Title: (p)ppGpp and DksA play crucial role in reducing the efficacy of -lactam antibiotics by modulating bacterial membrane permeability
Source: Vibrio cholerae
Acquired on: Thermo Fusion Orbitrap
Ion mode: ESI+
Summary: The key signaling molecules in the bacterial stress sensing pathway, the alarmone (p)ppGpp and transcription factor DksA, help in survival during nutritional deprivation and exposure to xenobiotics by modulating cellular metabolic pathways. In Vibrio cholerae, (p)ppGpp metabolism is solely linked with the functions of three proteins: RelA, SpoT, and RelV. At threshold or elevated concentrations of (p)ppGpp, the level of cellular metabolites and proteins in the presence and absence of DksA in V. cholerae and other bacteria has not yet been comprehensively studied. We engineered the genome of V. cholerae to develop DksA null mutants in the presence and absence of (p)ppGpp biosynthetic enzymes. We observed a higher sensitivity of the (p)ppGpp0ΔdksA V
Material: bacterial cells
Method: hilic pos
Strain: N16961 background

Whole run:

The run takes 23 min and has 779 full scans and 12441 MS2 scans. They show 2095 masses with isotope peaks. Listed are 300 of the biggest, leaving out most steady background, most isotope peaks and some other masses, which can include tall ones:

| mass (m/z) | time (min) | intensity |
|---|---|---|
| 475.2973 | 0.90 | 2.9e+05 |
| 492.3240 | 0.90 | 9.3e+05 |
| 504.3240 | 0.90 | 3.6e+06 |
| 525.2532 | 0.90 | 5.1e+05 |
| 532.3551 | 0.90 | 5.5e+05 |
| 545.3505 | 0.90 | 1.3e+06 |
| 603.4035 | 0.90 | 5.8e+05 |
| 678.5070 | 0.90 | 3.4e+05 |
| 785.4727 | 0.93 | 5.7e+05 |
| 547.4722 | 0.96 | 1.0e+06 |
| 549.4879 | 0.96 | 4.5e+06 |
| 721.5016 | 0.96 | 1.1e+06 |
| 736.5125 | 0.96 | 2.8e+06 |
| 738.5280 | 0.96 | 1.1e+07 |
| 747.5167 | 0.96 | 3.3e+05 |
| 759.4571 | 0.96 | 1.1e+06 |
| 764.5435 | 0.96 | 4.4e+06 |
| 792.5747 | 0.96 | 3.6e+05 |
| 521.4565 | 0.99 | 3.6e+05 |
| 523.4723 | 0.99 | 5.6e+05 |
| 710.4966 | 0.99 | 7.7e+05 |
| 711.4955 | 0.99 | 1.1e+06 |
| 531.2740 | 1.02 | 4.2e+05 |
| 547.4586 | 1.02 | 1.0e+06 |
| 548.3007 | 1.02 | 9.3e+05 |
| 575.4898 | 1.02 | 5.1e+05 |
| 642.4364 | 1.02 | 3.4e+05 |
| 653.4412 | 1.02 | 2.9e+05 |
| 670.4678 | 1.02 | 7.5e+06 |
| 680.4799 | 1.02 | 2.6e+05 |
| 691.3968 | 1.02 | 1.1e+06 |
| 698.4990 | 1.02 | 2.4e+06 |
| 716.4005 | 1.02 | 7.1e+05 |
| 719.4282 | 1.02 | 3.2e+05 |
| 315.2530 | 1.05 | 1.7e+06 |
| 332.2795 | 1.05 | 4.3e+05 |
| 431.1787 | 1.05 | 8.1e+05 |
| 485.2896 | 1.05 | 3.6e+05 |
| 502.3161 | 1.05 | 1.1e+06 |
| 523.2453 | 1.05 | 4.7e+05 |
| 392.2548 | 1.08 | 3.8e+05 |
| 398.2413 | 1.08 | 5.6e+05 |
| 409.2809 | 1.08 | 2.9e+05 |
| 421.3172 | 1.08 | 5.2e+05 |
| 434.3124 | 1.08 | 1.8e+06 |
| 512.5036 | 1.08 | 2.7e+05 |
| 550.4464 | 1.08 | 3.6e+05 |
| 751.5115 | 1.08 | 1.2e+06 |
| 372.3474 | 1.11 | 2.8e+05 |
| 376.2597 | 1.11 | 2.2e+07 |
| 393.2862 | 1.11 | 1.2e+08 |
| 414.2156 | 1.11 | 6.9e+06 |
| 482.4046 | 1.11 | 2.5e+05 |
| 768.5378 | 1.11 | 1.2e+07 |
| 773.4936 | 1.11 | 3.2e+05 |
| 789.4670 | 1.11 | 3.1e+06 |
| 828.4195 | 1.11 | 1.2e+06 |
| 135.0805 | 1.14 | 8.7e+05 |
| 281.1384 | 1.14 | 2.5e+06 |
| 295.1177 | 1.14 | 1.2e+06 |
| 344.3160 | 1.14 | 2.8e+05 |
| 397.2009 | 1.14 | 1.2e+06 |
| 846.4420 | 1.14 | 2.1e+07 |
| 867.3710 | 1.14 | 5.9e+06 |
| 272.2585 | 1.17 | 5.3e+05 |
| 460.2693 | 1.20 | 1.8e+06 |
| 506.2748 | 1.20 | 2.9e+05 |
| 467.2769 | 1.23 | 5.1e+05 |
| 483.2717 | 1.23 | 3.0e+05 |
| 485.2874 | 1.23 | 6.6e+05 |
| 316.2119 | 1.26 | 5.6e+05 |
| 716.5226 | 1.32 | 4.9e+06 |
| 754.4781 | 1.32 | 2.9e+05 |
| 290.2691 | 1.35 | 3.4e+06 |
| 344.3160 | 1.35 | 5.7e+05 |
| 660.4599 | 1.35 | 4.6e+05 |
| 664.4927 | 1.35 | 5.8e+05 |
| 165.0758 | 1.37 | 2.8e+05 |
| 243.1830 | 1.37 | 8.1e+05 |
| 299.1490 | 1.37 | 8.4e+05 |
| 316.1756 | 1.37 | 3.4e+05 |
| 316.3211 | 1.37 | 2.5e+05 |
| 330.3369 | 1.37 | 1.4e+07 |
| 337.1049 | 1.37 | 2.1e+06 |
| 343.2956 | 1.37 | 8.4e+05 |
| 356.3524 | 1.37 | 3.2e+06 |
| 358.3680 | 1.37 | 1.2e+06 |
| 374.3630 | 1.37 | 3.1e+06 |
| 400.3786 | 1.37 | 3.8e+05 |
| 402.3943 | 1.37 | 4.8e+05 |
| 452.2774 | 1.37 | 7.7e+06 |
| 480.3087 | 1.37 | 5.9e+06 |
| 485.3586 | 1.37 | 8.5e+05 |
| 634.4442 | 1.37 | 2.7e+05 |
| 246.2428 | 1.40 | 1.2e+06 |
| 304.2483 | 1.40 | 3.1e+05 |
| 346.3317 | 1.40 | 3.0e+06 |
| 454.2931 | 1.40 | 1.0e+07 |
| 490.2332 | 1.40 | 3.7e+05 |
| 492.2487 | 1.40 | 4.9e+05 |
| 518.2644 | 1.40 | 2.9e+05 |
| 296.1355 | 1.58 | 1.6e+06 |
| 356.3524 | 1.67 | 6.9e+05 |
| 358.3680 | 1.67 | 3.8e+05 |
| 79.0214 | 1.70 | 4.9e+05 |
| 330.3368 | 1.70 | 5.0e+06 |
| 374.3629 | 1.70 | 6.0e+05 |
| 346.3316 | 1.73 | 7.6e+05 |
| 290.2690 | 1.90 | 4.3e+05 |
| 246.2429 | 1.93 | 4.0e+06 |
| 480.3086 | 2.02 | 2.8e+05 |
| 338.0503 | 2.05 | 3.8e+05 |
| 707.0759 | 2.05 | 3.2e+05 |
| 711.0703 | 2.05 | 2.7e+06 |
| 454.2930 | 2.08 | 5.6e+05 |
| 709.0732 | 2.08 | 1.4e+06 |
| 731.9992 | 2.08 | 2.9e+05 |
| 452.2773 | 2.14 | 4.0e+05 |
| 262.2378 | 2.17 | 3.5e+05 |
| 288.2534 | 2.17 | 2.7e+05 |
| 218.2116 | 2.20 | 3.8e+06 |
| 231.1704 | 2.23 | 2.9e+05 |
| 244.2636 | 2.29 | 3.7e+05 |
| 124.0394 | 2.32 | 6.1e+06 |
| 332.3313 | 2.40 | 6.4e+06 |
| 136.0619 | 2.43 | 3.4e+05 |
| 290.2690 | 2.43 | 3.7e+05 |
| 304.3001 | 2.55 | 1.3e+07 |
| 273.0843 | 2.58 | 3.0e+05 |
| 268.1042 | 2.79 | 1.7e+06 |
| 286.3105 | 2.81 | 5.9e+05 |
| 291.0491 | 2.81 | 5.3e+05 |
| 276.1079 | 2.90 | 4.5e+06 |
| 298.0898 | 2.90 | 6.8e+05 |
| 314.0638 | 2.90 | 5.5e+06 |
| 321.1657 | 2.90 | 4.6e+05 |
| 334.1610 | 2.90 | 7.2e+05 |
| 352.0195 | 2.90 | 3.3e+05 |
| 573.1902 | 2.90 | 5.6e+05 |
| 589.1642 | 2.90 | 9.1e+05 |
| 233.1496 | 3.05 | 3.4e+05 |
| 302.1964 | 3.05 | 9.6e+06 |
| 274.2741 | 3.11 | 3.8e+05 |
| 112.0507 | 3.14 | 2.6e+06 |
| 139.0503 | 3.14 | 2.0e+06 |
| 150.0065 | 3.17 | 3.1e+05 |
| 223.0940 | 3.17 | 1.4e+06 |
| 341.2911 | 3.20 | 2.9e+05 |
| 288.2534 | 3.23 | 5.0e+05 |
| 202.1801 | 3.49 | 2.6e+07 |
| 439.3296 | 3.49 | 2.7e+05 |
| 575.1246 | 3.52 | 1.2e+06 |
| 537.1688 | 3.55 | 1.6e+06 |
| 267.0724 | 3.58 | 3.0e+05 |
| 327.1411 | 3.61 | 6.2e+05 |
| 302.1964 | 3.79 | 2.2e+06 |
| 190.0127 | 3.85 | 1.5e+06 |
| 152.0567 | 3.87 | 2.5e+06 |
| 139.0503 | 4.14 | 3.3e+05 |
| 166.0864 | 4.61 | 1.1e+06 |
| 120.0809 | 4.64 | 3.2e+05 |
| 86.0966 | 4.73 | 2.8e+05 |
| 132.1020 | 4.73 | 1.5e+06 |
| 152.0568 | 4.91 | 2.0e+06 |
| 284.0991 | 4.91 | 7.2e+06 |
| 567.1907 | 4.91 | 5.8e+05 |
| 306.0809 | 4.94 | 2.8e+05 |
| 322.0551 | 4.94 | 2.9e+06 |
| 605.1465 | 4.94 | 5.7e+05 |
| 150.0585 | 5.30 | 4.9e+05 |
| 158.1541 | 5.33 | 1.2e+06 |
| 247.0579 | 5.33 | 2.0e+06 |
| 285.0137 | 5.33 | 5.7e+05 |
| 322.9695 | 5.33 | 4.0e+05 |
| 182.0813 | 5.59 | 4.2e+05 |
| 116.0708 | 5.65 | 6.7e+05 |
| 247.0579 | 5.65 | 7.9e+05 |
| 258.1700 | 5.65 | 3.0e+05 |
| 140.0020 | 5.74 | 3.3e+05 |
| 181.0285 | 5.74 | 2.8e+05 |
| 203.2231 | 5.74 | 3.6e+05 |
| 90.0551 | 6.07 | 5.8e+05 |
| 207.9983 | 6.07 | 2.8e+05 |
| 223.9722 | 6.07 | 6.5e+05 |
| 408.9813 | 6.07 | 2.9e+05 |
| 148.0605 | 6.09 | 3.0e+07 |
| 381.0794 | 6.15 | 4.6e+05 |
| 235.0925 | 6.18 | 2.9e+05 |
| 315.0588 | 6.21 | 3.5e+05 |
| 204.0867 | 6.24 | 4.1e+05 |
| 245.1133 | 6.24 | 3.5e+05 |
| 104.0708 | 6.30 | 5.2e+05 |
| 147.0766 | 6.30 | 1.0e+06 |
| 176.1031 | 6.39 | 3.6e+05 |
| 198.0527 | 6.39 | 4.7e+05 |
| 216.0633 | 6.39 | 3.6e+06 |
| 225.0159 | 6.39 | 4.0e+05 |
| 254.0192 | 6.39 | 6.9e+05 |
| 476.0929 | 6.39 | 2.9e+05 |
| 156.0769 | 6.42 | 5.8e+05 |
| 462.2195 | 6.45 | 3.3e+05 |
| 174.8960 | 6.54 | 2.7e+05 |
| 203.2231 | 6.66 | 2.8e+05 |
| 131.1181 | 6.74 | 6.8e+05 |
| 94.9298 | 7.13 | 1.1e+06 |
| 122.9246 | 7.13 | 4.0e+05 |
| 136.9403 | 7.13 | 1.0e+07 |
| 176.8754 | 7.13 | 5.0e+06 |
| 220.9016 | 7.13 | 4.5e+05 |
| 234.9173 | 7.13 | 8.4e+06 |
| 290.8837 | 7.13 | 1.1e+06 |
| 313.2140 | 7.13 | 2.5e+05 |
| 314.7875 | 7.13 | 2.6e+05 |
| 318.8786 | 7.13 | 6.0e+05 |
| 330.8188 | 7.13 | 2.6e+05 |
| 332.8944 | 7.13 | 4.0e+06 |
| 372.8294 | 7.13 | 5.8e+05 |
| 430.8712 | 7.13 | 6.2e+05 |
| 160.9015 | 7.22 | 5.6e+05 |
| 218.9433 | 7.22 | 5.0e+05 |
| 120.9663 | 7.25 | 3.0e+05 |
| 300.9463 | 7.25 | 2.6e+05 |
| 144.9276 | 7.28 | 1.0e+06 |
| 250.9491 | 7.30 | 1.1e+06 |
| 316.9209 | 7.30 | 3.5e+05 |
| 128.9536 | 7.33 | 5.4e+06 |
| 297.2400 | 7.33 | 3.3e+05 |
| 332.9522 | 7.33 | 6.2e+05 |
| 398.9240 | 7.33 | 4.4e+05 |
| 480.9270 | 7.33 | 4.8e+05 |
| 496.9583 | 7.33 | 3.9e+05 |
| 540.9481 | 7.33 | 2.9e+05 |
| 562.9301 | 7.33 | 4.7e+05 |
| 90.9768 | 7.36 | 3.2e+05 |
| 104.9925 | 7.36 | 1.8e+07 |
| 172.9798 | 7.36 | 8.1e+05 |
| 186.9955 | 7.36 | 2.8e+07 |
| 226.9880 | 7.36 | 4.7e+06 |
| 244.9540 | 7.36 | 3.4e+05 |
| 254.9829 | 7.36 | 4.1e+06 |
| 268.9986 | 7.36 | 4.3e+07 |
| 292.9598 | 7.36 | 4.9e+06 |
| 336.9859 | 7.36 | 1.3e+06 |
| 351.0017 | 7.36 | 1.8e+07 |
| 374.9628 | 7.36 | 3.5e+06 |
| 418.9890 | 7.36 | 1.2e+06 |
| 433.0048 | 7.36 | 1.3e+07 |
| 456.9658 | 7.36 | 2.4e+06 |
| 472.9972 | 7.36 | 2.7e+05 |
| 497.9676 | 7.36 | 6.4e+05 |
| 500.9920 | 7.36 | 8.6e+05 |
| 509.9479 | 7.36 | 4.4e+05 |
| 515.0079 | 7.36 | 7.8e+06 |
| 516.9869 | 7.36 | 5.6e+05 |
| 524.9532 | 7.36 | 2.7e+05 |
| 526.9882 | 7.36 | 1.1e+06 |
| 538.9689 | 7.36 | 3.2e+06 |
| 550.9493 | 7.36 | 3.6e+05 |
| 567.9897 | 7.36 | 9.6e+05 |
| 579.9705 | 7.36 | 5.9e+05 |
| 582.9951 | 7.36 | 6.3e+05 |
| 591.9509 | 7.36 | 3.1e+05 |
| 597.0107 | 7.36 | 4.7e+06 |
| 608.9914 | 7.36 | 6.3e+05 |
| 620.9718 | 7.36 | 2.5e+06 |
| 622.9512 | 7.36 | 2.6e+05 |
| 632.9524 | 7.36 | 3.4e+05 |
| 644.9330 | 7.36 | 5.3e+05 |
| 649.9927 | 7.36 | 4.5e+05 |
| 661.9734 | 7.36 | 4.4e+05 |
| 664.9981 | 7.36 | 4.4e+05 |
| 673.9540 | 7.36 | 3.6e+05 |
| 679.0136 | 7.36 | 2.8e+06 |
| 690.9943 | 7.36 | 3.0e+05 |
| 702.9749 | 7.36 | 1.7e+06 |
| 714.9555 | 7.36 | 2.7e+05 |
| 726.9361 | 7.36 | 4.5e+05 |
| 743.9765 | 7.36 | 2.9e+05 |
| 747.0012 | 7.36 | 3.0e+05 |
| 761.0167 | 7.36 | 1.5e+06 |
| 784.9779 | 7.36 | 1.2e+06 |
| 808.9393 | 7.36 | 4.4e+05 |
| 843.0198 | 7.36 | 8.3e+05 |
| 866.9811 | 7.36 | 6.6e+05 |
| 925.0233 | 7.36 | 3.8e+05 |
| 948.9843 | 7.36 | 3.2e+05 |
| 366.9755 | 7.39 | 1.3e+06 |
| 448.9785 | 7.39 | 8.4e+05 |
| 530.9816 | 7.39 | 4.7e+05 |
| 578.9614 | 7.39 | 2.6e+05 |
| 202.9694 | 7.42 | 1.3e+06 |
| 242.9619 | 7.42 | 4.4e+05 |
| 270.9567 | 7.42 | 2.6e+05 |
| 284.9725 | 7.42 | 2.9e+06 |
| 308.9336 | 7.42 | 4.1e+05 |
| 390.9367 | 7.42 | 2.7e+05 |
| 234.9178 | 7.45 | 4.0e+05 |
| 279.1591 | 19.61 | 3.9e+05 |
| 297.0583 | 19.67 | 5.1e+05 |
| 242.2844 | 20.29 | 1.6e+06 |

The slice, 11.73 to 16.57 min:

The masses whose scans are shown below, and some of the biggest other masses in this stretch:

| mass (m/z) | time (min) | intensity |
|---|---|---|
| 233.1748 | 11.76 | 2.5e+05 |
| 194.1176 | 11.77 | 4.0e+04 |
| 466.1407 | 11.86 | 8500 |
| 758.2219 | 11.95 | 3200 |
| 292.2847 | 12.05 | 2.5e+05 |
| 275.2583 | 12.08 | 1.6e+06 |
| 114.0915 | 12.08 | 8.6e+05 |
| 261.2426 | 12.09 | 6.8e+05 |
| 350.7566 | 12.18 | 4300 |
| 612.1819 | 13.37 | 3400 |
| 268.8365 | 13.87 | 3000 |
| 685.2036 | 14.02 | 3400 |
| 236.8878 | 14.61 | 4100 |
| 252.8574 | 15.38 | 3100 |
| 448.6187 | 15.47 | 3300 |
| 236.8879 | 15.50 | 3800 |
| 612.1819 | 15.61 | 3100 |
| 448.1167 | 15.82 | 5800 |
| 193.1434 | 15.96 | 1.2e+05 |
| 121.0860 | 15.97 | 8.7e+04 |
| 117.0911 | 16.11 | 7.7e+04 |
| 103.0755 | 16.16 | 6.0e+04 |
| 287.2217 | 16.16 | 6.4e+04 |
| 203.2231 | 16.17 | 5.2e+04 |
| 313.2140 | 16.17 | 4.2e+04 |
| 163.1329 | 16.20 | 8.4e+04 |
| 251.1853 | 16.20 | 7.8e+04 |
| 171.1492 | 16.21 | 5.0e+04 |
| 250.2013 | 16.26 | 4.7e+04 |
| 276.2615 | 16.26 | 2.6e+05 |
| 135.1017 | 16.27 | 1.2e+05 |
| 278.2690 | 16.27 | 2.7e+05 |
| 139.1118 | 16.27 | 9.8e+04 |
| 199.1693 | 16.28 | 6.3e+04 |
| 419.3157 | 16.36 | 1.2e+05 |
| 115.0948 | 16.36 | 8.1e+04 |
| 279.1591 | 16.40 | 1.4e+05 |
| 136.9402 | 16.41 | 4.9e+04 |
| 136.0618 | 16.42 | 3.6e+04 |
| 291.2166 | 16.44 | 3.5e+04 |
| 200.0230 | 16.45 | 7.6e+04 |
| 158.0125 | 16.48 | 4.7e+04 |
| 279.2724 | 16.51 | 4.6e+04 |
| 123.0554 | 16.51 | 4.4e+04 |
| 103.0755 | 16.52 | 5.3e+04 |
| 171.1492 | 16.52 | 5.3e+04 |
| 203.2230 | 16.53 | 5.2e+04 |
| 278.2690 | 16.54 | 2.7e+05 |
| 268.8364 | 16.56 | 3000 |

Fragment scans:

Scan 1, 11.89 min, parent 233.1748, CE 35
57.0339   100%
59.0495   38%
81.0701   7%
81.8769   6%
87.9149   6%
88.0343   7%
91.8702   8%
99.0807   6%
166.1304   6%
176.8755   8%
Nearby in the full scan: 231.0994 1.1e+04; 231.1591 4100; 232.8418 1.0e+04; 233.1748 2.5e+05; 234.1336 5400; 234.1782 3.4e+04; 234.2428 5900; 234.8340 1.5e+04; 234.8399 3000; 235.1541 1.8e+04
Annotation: Ion formula C12H25O4+; adduct and structure open. (p = 0.98).
Ranked candidates: C=CCOCC(C)OCC(C)OCC(C)O as [M+H]+, p=5% | Tetrapropylene glycol, CC(O)COC(C)COC(C)COC(C)CO as [M+H-H2O]+, p=5% | something else, p=90%
Peak assignments: m/z 57.0339 C3H5O+ | m/z 59.0495 C3H7O+ | m/z 81.0701 C6H9+ | m/z 99.0807 C6H11O+

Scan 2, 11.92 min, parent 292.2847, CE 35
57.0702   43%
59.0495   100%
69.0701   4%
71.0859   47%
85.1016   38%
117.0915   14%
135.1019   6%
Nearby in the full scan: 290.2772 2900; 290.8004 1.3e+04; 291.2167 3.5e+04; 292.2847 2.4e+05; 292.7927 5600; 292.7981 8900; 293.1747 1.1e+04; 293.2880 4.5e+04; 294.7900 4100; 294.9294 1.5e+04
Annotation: Likely formula C16H34O3 ([M+NH4]+, ion C16H38NO3+). (p = 0.95).
Peak assignments: m/z 57.0702 C4H9+ | m/z 59.0495 C3H7O+ | m/z 69.0701 C5H9+ | m/z 71.0859 C5H11+ | m/z 85.1016 C6H13+ | m/z 117.0915 C6H13O2+ | m/z 135.1019 C6H15O3+

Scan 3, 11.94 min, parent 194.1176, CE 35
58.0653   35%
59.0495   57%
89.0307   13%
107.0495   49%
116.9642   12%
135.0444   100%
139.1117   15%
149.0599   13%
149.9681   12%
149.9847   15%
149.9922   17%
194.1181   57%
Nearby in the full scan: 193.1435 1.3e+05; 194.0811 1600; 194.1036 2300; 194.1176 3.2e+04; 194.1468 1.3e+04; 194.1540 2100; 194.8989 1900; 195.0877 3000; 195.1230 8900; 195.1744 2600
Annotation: Ion formula C11H16NO2+; adduct and structure open. (p = 1.00).
Ranked candidates for C11H16NO2 [M]+: (4-carboxyphenyl)methyl-trimethylazanium, C[N+](C)(C)Cc1ccc(C(=O)O)cc1, p=33% | something else, p=67%
Peak assignments: m/z 58.0653 C3H8N+ | m/z 59.0495 C3H7O+ | m/z 107.0495 C7H7O+ loss of C4H9NO | m/z 135.0444 C8H7O2+ loss of C3H9N | m/z 139.1117 C9H15O+ loss of C2HNO | m/z 149.0599 C9H9O2+ loss of C2H7N | m/z 194.1181 precursor

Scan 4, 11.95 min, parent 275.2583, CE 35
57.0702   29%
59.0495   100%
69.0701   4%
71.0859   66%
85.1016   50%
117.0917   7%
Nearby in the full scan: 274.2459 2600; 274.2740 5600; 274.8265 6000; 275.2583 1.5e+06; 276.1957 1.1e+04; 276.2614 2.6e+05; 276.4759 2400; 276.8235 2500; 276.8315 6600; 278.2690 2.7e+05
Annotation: Likely formula C16H34O3 ([M+H]+, ion C16H35O3+). (p = 0.99).
Ranked candidates for C16H34O3 [M+H]+: 1-(1-decoxypropan-2-yloxy)propan-2-ol, CCCCCCCCCCOCC(C)OCC(C)O, p=11% | CC(C)CCCC(C)CCOCC(C)OCC(C)O (in silico), p=8% | something else, p=81%
Peak assignments: m/z 57.0702 C4H9+ | m/z 59.0495 C3H7O+ | m/z 69.0701 C5H9+ | m/z 71.0859 C5H11+ | m/z 85.1016 C6H13+ | m/z 117.0917 C6H13O2+

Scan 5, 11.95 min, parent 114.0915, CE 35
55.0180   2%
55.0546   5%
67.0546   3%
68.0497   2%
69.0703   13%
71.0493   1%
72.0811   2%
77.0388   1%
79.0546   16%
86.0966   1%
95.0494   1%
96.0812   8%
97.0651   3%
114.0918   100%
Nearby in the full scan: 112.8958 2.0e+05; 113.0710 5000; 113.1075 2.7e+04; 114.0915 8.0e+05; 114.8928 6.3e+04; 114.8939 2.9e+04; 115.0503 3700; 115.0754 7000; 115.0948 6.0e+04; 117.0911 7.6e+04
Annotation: Ion formula C6H12NO+; adduct and structure open. (p = 1.00).
Peak assignments: m/z 55.0180 C3H3O+ loss of C3H9N | m/z 55.0546 C4H7+ loss of C2H5NO | m/z 67.0546 C5H7+ loss of CH5NO | m/z 68.0497 C4H6N+ loss of C2H6O | m/z 69.0703 C5H9+ loss of CH3NO | m/z 71.0493 C4H7O+ loss of C2H5N | m/z 72.0811 C4H10N+ loss of C2H2O | m/z 79.0546 C6H7+ loss of H2O + NH3 | m/z 86.0966 C5H12N+ loss of CO | m/z 96.0812 C6H10N+ loss of H2O | m/z 97.0651 C6H9O+ loss of NH3 | m/z 114.0918 precursor

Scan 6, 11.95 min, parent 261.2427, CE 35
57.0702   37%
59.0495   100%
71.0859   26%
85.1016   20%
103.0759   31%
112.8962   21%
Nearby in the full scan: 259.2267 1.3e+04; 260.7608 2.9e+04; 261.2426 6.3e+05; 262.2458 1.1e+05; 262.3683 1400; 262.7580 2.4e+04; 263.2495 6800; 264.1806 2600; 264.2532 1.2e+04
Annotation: Likely formula C15H32O3 ([M+H]+, ion C15H33O3+). (p = 0.97). Class: Organooxygen compounds.
Ranked candidates for C15H32O3 [M+H]+: 1-[2-(2-methoxyethoxy)ethoxy]decane, CCCCCCCCCCOCCOCCOC, p=45% | something else, p=55%
Peak assignments: m/z 57.0702 C4H9+ | m/z 59.0495 C3H7O+ | m/z 71.0859 C5H11+ | m/z 85.1016 C6H13+ | m/z 103.0759 C5H11O2+

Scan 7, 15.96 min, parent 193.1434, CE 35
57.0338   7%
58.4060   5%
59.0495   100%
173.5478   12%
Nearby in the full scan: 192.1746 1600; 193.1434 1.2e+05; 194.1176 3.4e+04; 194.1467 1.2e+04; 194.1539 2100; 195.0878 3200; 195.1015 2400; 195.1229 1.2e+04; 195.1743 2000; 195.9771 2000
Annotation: Ion formula C9H21O4+; adduct and structure open. (p = 0.97).
Ranked candidates for C9H20O4 [M+H]+: 2-[2-(2-hydroxypropoxy)propoxy]propan-1-ol, CC(O)COC(C)COC(C)CO, p=28% | 1-[3-(2-hydroxypropoxy)propoxy]propan-2-ol, CC(O)COCCCOCC(C)O, p=4% | CC(CO)OCCCOCCCO (in silico), p=4% | CCOCCC(OCC)OCCO (in silico), p=3% | something else, p=61%
Peak assignments: m/z 57.0338 C3H5O+ | m/z 59.0495 C3H7O+

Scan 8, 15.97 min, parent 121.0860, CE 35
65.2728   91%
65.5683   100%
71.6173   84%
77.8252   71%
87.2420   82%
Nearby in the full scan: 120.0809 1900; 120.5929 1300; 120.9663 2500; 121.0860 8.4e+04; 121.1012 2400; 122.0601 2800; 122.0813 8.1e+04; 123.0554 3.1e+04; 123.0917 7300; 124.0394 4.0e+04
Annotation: Ion formula C5H13O3+; adduct and structure open. This scan alone may not settle the call. Some main peaks are unassigned, so the spectrum may be mixed.

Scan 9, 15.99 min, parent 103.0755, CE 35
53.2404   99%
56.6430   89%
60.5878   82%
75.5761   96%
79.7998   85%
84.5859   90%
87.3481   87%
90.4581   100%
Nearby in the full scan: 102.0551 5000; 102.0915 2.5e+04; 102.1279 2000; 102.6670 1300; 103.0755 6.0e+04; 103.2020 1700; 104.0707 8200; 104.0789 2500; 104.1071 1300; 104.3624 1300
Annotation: Ion formula C5H11O2+; adduct and structure open. This scan alone may not settle the call. Some main peaks are unassigned, so the spectrum may be mixed.

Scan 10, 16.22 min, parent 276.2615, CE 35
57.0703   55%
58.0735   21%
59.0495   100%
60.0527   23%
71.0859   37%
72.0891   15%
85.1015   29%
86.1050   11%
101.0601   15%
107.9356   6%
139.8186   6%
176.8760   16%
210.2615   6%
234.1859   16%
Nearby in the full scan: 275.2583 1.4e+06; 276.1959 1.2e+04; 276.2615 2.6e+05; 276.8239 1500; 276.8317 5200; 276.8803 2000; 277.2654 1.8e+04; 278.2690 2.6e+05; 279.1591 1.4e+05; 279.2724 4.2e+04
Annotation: Likely formula C16H34O3 ([M+H]+, ion C16H35O3+). The selected precursor is its M+1 isotope peak. (p = 0.92)

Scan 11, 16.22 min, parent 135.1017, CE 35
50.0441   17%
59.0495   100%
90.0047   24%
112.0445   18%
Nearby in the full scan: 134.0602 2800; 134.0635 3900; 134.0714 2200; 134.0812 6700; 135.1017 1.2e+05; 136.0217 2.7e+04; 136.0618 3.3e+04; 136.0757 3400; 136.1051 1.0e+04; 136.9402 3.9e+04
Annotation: Likely formula C6H14O3 ([M+H]+, ion C6H15O3+). (p = 0.83).
Ranked candidates for C6H14O3 [M+H]+: 1,2,6-Hexanetriol, OCCCCC(O)CO, p=36% | Diglyme, COCCOCCOC, p=13% | poly(propylene glycol) macromolecule, CC(O)COC(C)CO, p=8% | something else, p=43%
Peak assignments: m/z 59.0495 C3H7O+ loss of C3H8O2

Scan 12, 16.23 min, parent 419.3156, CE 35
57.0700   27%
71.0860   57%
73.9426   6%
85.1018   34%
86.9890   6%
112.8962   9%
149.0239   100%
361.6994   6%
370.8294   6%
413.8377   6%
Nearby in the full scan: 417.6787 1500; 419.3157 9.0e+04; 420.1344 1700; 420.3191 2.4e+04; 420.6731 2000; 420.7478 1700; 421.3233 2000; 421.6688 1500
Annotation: Candidate ion formulas, none certain: C26H43O4+, score 0.87. The first would be C26H42O4 as [M+H]+. Assuming C26H43O4+: assigned ions: 149.0239 C8H5O3+, 85.1018 C6H13+, 71.0860 C5H11+, 57.0700 C4H9+.

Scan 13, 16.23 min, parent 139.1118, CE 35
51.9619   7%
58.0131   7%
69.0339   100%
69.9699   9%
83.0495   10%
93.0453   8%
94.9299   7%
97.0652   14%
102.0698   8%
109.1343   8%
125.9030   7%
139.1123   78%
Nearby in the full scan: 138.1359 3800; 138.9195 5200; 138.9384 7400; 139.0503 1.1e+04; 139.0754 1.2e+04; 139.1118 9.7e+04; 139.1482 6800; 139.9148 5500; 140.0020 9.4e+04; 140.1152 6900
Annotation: [M+H]+ of C9H14O; a weak lead is Isophorone, CC1=CC(=O)CC(C)(C)C1 or something close to it. This scan alone may not settle the call. (p = 0.52).
Ranked candidates for C9H14O [M+H]+: Isophorone, CC1=CC(=O)CC(C)(C)C1, p=48% | 3,4,5-trimethylcyclohex-2-en-1-one, CC1=CC(=O)CC(C)C1C, p=6% | 4-ethyl-3,4-dimethylcyclopent-2-en-1-one, CCC1(C)CC(=O)C=C1C, p=5% | 5-ethyl-3-methylcyclohex-2-en-1-one, CCC1CC(=O)C=C(C)C1, p=3% | something else, p=38%
Peak assignments: m/z 69.0339 C4H5O+ loss of C5H10 | m/z 83.0495 C5H7O+ loss of C4H8 | m/z 97.0652 C6H9O+ loss of C3H6 | m/z 139.1123 precursor

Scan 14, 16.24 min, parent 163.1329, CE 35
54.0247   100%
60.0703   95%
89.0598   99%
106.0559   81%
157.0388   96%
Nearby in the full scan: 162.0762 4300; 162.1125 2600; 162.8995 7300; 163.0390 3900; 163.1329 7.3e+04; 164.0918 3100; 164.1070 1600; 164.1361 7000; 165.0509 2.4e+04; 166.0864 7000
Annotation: Likely formula C8H18O3 ([M+H]+, ion C8H19O3+). Some main peaks are unassigned, so the spectrum may be mixed.

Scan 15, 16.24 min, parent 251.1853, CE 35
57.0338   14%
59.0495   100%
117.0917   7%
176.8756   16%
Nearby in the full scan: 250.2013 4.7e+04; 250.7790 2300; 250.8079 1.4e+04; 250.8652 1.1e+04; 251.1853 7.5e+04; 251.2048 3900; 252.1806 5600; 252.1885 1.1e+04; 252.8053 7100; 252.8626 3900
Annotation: [M+H]+ of C12H26O5; best candidate, uncertain: Tetrapropylene glycol, CC(O)COC(C)COC(C)COC(C)CO. (p = 0.53). Class: Organooxygen compounds.
Ranked candidates for C12H26O5 [M+H]+: Tetrapropylene glycol, CC(O)COC(C)COC(C)COC(C)CO, p=53% | CC(O)COC(C)COCC(C)OCC(C)O, p=6% | 1-[2-[2-(2-hydroxypropoxy)propoxy]propoxy]propan-2-ol, CC(O)COCC(C)OCC(C)OCC(C)O, p=5% | CC(O)COCC(C)OC(C)COCC(C)O, p=5% | 3-[3-[3-(3-hydroxypropoxy)propoxy]propoxy]propan-1-ol, OCCCOCCCOCCCOCCCO, p=5% | something else, p=26%
Peak assignments: m/z 57.0338 C3H5O+ | m/z 59.0495 C3H7O+ | m/z 117.0917 C6H13O2+

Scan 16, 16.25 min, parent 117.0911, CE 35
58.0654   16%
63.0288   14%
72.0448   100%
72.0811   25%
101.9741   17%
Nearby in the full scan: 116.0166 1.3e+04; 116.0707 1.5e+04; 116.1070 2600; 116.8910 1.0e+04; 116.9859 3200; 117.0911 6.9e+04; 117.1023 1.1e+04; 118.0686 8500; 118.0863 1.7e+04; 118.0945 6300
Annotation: Likely formula C6H12O2 ([M+H]+, ion C6H13O2+). Some main peaks are unassigned, so the spectrum may be mixed.

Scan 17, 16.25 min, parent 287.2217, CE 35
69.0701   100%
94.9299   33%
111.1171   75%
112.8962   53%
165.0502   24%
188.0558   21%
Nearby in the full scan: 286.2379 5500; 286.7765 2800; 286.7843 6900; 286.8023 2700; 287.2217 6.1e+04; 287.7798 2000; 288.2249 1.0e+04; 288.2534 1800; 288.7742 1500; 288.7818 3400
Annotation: Likely 2,2,4-Trimethyl-1,3-pentadienol diisobutyrate, CC(C)C(=O)OCC(C)(C)C(OC(=O)C(C)C)C(C)C (C16H30O4, [M+H]+). (p = 0.87).
Ranked candidates for C16H30O4 [M+H]+: 2,2,4-Trimethyl-1,3-pentadienol diisobutyrate, CC(C)C(=O)OCC(C)(C)C(OC(=O)C(C)C)C(C)C, p=87% | something else, p=13%
Peak assignments: m/z 69.0701 C5H9+ | m/z 111.1171 C8H15+

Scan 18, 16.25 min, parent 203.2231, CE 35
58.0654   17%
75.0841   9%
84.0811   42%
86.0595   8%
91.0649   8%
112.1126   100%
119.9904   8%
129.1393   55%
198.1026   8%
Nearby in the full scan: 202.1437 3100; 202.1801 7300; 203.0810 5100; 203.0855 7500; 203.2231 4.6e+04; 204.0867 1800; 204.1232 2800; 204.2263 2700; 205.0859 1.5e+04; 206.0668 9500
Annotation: Best structure, with high confidence: Spermine, NCCCNCCCCNCCCN (C10H26N4, [M+H]+). (p = 0.91).
Ranked candidates for C10H26N4 [M+H]+: Spermine, NCCCNCCCCNCCCN, p=91% | something else, p=9%
Peak assignments: m/z 58.0654 C3H8N+ | m/z 84.0811 C5H10N+ | m/z 129.1393 C7H17N2+ from *CCCCNCCCN

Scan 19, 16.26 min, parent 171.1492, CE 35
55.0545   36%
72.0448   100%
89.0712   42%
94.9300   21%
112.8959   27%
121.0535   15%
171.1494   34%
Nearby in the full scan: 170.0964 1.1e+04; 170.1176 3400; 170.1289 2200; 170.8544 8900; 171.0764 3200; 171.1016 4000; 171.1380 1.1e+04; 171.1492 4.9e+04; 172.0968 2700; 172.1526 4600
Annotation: [M+H]+ of C9H18N2O; best candidate, uncertain: 3-Cyclohexyl-1,1-dimethylurea, CN(C)C(=O)NC1CCCCC1. (p = 0.60).
Ranked candidates for C9H18N2O [M+H]+: 3-Cyclohexyl-1,1-dimethylurea, CN(C)C(=O)NC1CCCCC1, p=60% | N,N,4,4,6-pentamethyl-5,6-dihydro-1,3-oxazin-2-amine, CC1CC(C)(C)N=C(N(C)C)O1, p=5% | something else, p=35%
Peak assignments: m/z 55.0545 C4H7+ | m/z 72.0448 C3H6NO+ loss of C6H13N | m/z 89.0712 C3H9N2O+ loss of C6H10 | m/z 171.1494 precursor

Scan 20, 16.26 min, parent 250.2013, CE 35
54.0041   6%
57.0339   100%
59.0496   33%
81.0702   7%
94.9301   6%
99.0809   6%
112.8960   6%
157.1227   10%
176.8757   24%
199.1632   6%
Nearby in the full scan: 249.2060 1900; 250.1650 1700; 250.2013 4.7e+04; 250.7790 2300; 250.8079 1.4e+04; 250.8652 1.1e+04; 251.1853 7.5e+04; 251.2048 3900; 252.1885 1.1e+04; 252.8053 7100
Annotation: Ion formula probably C12H28NO4+. (p = 0.67).
Ranked candidates for C12H24O4 [M+NH4]+: C=CCOCC(C)OCC(C)OCC(C)O, p=31% | 2-[2-(2-prop-2-enoxypropoxy)propoxy]propan-1-ol, C=CCOC(C)COC(C)COC(C)CO, p=5% | something else, p=64%
Peak assignments: m/z 57.0339 C3H5O+ | m/z 59.0496 C3H7O+ | m/z 81.0702 C6H9+ | m/z 99.0809 C6H11O+ | m/z 157.1227 C9H17O2+

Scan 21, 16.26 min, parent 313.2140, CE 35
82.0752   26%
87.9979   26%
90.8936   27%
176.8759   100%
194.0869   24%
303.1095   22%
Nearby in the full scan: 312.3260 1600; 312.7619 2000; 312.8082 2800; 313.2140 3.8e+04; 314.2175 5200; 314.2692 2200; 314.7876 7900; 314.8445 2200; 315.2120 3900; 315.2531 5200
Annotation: Ion formula C16H34KO3+; adduct and structure open. Another ion of the same compound would help confirm this. Some main peaks are unassigned, so the spectrum may be mixed.

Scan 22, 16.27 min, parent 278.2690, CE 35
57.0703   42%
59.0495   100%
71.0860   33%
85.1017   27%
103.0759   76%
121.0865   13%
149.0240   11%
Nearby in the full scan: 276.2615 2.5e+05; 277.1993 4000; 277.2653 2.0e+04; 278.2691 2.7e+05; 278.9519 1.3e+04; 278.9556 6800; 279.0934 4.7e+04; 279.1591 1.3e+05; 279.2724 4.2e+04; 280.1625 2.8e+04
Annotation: [M+NH4]+ of C15H32O3; a weak lead is 1-[2-(2-methoxyethoxy)ethoxy]decane, CCCCCCCCCCOCCOCCOC or something close to it. (p = 0.52). Class: Organooxygen compounds.
Peak assignments: m/z 57.0703 C4H9+ | m/z 59.0495 C3H7O+ | m/z 71.0860 C5H11+ | m/z 85.1017 C6H13+ | m/z 103.0759 C5H11O2+ | m/z 121.0865 C5H13O3+

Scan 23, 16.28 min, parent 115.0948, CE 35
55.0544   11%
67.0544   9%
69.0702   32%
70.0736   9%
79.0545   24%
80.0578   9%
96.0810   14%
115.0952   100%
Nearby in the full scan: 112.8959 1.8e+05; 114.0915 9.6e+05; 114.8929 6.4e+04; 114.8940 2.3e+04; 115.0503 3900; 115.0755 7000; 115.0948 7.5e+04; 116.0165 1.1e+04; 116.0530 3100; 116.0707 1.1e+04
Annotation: [M+H]+ of C6H11NO; best candidate, uncertain: Caprolactam, OC1=NCCCCC1. The selected precursor is its M+1 isotope peak. (p = 0.68) The spectrum may be mixed.

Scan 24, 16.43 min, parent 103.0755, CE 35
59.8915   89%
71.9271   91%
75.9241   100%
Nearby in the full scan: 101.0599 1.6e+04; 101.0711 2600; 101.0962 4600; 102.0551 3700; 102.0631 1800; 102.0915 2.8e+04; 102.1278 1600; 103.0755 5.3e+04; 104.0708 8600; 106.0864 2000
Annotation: Ion formula C5H11O2+; adduct and structure open. Possibly formed in the source. Some main peaks are unassigned, so the spectrum may be mixed.

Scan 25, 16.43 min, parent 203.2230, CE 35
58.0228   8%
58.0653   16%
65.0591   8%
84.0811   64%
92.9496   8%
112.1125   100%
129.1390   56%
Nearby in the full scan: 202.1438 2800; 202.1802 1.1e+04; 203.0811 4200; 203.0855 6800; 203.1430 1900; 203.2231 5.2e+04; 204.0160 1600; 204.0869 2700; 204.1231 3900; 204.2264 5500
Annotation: Best structure, with high confidence: Spermine, NCCCNCCCCNCCCN (C10H26N4, [M+H]+). (p = 0.91). Class: Organonitrogen compounds.
Ranked candidates for C10H26N4 [M+H]+: Spermine, NCCCNCCCCNCCCN, p=91% | something else, p=9%
Peak assignments: m/z 58.0653 C3H8N+ | m/z 84.0811 C5H10N+ | m/z 129.1390 C7H17N2+ from *CCCCNCCCN

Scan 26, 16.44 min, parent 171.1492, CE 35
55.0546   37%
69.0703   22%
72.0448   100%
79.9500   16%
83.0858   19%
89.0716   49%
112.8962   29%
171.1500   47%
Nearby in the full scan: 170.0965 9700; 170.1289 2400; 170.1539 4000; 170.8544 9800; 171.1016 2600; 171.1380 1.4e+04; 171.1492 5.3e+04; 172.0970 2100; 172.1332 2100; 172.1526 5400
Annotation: [M+H]+ of C9H18N2O; best candidate, uncertain: 3-Cyclohexyl-1,1-dimethylurea, CN(C)C(=O)NC1CCCCC1. (p = 0.59).
Ranked candidates for C9H18N2O [M+H]+: 3-Cyclohexyl-1,1-dimethylurea, CN(C)C(=O)NC1CCCCC1, p=59% | N,N,4,4,6-pentamethyl-5,6-dihydro-1,3-oxazin-2-amine, CC1CC(C)(C)N=C(N(C)C)O1, p=5% | something else, p=36%
Peak assignments: m/z 55.0546 C4H7+ | m/z 69.0703 C5H9+ | m/z 72.0448 C3H6NO+ loss of C6H13N | m/z 83.0858 C6H11+ loss of C3H8N2O | m/z 89.0716 C3H9N2O+ loss of C6H10 | m/z 171.1500 precursor

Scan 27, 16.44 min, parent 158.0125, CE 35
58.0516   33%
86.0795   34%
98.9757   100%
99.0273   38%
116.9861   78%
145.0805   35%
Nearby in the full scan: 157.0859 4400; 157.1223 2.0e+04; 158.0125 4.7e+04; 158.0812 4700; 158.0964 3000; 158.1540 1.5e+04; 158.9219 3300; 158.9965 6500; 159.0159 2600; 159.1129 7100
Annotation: Likely calcium adduct ion: CaC4H8NO3+. This scan alone may not settle the call. (p = 0.85)

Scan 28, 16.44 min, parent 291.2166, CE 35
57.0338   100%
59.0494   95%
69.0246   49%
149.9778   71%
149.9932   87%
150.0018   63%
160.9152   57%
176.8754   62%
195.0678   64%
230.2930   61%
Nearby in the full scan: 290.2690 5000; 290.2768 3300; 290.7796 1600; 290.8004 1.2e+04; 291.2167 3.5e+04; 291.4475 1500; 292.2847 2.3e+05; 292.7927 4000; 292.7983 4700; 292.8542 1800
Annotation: Ion formula probably C15H31O5+. Some main peaks are unassigned, so the spectrum may be mixed.

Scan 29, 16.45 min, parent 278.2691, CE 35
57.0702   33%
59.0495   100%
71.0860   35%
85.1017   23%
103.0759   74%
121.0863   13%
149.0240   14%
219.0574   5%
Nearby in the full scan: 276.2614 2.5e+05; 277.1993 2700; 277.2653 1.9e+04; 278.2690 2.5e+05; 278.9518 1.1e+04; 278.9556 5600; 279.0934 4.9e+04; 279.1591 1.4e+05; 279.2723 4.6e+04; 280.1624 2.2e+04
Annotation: [M+NH4]+ of C15H32O3; a weak lead is 1-[2-(2-methoxyethoxy)ethoxy]decane, CCCCCCCCCCOCCOCCOC or something close to it. (p = 0.52). Class: Organooxygen compounds.
Peak assignments: m/z 57.0702 C4H9+ | m/z 59.0495 C3H7O+ | m/z 71.0860 C5H11+ | m/z 85.1017 C6H13+ | m/z 103.0759 C5H11O2+ | m/z 121.0863 C5H13O3+

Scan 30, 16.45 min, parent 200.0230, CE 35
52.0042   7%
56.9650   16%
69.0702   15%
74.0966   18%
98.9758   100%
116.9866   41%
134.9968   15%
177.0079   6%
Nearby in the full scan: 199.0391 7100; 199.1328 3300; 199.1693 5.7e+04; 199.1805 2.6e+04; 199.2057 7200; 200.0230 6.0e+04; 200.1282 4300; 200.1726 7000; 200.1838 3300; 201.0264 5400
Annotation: Likely inorganic or metal-containing ion. (p = 0.80)

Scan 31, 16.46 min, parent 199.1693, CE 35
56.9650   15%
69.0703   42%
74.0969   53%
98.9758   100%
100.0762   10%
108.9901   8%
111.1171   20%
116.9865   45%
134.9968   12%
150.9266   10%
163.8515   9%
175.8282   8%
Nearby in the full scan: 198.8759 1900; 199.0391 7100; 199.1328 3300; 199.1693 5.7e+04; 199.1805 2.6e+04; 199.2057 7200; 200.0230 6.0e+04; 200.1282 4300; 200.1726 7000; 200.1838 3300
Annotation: Ion formula probably C12H23O2+. Some main peaks are unassigned, so the spectrum may be mixed.

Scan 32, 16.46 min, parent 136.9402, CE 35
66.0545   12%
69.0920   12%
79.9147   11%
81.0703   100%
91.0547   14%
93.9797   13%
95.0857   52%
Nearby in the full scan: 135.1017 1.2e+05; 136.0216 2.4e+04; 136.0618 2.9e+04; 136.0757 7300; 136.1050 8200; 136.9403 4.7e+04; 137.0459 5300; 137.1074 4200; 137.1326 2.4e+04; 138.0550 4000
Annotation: No confident match or formula.

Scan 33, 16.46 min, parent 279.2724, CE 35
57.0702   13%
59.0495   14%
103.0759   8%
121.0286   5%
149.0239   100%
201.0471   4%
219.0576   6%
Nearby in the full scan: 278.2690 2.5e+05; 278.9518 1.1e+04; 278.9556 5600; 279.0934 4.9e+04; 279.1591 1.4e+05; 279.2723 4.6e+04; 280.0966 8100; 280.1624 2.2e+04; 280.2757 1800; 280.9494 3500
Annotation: Ion formula C15H36NO3+; adduct and structure open. The selected precursor is its M+1 isotope peak. The spectrum may be mixed.

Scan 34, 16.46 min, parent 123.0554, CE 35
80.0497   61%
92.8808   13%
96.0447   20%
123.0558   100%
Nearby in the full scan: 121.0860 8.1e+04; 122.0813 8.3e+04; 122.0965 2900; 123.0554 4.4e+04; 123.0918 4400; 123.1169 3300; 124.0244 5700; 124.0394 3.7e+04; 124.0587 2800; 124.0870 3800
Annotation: [M+H]+ of C6H6N2O; best candidate, uncertain: Nicotinamide, NC(=O)c1cccnc1. (p = 0.51).
Ranked candidates for C6H6N2O [M+H]+: Nicotinamide, NC(=O)c1cccnc1, p=51% | Isonicotinamide, NC(=O)c1ccncc1, p=19% | something else, p=30%
Peak assignments: m/z 80.0497 C5H6N+ loss of HNCO | m/z 96.0447 C5H6NO+ loss of HCN | m/z 123.0558 precursor

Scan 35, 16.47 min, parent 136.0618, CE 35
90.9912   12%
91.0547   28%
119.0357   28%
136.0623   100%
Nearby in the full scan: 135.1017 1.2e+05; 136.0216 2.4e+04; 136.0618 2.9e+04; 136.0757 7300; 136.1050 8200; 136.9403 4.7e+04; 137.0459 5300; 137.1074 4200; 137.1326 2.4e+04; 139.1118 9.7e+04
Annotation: Ion formula C5H6N5+; adduct and structure open. The spectrum may be mixed.

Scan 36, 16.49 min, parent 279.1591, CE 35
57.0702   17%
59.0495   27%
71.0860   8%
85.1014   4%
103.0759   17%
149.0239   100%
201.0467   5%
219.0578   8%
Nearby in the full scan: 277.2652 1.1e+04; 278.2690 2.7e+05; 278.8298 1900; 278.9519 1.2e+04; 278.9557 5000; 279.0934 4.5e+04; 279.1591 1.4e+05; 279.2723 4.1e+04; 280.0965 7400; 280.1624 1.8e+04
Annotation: [M+H]+ of C16H22O4; a weak lead is Octyl hydrogen phthalate, CCCCCCCCOC(=O)c1ccccc1C(=O)O or something close to it. (p = 0.50). Class: Benzene and substituted derivatives.
Peak assignments: m/z 57.0702 C4H9+ | m/z 59.0495 C3H7O+ | m/z 71.0860 C5H11+ | m/z 85.1014 C6H13+ | m/z 103.0759 C5H11O2+ | m/z 149.0239 C8H5O3+

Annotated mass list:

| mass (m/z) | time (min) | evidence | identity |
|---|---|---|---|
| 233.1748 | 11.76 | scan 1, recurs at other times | C12H25O4+ (perhaps background, or a peak's tail) |
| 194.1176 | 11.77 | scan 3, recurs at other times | C11H16NO2+ (perhaps background, or a peak's tail) |
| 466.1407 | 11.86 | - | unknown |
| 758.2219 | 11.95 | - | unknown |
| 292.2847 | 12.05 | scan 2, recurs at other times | probably C16H34O3 [M+NH4]+ (perhaps background, or a peak's tail) |
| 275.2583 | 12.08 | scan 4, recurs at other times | probably C16H34O3 [M+H]+ (perhaps background, or a peak's tail) |
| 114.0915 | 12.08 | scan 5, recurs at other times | C6H12NO+ (perhaps background, or a peak's tail) |
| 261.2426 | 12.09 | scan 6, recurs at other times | probably C15H32O3 [M+H]+ (perhaps background, or a peak's tail) |
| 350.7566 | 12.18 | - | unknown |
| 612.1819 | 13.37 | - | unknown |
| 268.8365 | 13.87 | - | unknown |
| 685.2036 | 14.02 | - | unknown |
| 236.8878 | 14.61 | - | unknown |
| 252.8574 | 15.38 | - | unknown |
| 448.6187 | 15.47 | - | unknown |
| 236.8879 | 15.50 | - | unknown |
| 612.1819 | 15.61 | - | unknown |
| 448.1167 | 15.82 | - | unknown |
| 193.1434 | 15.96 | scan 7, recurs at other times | C9H21O4+ (perhaps background, or a peak's tail) |
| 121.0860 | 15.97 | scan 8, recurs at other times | probably C5H13O3+ (the spectrum may be mixed) (perhaps background, or a peak's tail) |
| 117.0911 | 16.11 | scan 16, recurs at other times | probably C6H12O2 [M+H]+ (the spectrum may be mixed) (perhaps background, or a peak's tail) |
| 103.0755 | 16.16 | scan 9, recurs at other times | probably C5H11O2+ (the spectrum may be mixed) (perhaps background, or a peak's tail) |
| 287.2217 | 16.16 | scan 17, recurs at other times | likely 2,2,4-Trimethyl-1,3-pentadienol diisobutyrate, C16H30O4 [M+H]+, usually a lab contaminant (perhaps background, or a peak's tail) |
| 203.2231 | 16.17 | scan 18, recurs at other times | Spermine, C10H26N4 [M+H]+ (perhaps background, or a peak's tail) |
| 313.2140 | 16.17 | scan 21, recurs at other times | probably C16H34KO3+ (the spectrum may be mixed) (perhaps background, or a peak's tail) |
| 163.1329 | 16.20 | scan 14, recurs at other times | probably C8H18O3 [M+H]+ (the spectrum may be mixed) (perhaps background, or a peak's tail) |
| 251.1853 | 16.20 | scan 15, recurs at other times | tentatively Tetrapropylene glycol, C12H26O5 [M+H]+, usually a lab contaminant (perhaps background, or a peak's tail) |
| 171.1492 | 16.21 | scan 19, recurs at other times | tentatively 3-Cyclohexyl-1,1-dimethylurea, C9H18N2O [M+H]+ (perhaps background, or a peak's tail) |
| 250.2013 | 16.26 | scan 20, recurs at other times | tentatively C12H28NO4+ (perhaps background, or a peak's tail) |
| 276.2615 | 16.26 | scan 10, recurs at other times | perhaps an isotope peak of C16H35O3+ (perhaps background, or a peak's tail) |
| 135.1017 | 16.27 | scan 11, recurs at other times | probably C6H14O3 [M+H]+ (perhaps background, or a peak's tail) |
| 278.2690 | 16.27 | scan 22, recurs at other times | tentatively 1-[2-(2-methoxyethoxy)ethoxy]decane or an isomer, C15H32O3 [M+NH4]+, usually a lab contaminant (perhaps background, or a peak's tail) |
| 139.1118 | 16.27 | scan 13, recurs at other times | tentatively Isophorone or an isomer, C9H14O [M+H]+ (perhaps background, or a peak's tail) |
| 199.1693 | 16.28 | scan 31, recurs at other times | tentatively C12H23O2+ (the spectrum may be mixed) (perhaps background, or a peak's tail) |
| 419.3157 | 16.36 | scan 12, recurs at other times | unknown (perhaps background, or a peak's tail) |
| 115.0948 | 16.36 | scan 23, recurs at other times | perhaps an isotope peak of C6H12NO+ (perhaps background, or a peak's tail) |
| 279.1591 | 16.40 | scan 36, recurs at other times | tentatively Octyl hydrogen phthalate or an isomer, C16H22O4 [M+H]+, usually a lab contaminant (perhaps background, or a peak's tail) |
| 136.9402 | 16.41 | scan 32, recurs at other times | unknown (perhaps background, or a peak's tail) |
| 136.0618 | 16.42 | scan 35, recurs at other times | probably C5H6N5+ (the spectrum may be mixed) (perhaps background, or a peak's tail) |
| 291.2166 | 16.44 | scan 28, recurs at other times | tentatively C15H31O5+ (the spectrum may be mixed) (perhaps background, or a peak's tail) |
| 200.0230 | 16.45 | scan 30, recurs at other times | probably an inorganic or metal-containing ion (perhaps background, or a peak's tail) |
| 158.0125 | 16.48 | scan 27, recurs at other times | probably a calcium adduct ion (perhaps background, or a peak's tail) |
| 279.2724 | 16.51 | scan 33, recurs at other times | perhaps an isotope peak of C15H36NO3+ (perhaps background, or a peak's tail) |
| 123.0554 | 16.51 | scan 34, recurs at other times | tentatively Nicotinamide, C6H6N2O [M+H]+ (perhaps background, or a peak's tail) |
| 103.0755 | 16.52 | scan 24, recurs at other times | probably C5H11O2+ (the spectrum may be mixed) (perhaps background, or a peak's tail) |
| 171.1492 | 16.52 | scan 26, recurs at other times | tentatively 3-Cyclohexyl-1,1-dimethylurea, C9H18N2O [M+H]+ (perhaps background, or a peak's tail) |
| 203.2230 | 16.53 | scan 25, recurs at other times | Spermine, C10H26N4 [M+H]+ (perhaps background, or a peak's tail) |
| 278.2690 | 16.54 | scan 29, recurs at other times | tentatively 1-[2-(2-methoxyethoxy)ethoxy]decane or an isomer, C15H32O3 [M+NH4]+, usually a lab contaminant (perhaps background, or a peak's tail) |
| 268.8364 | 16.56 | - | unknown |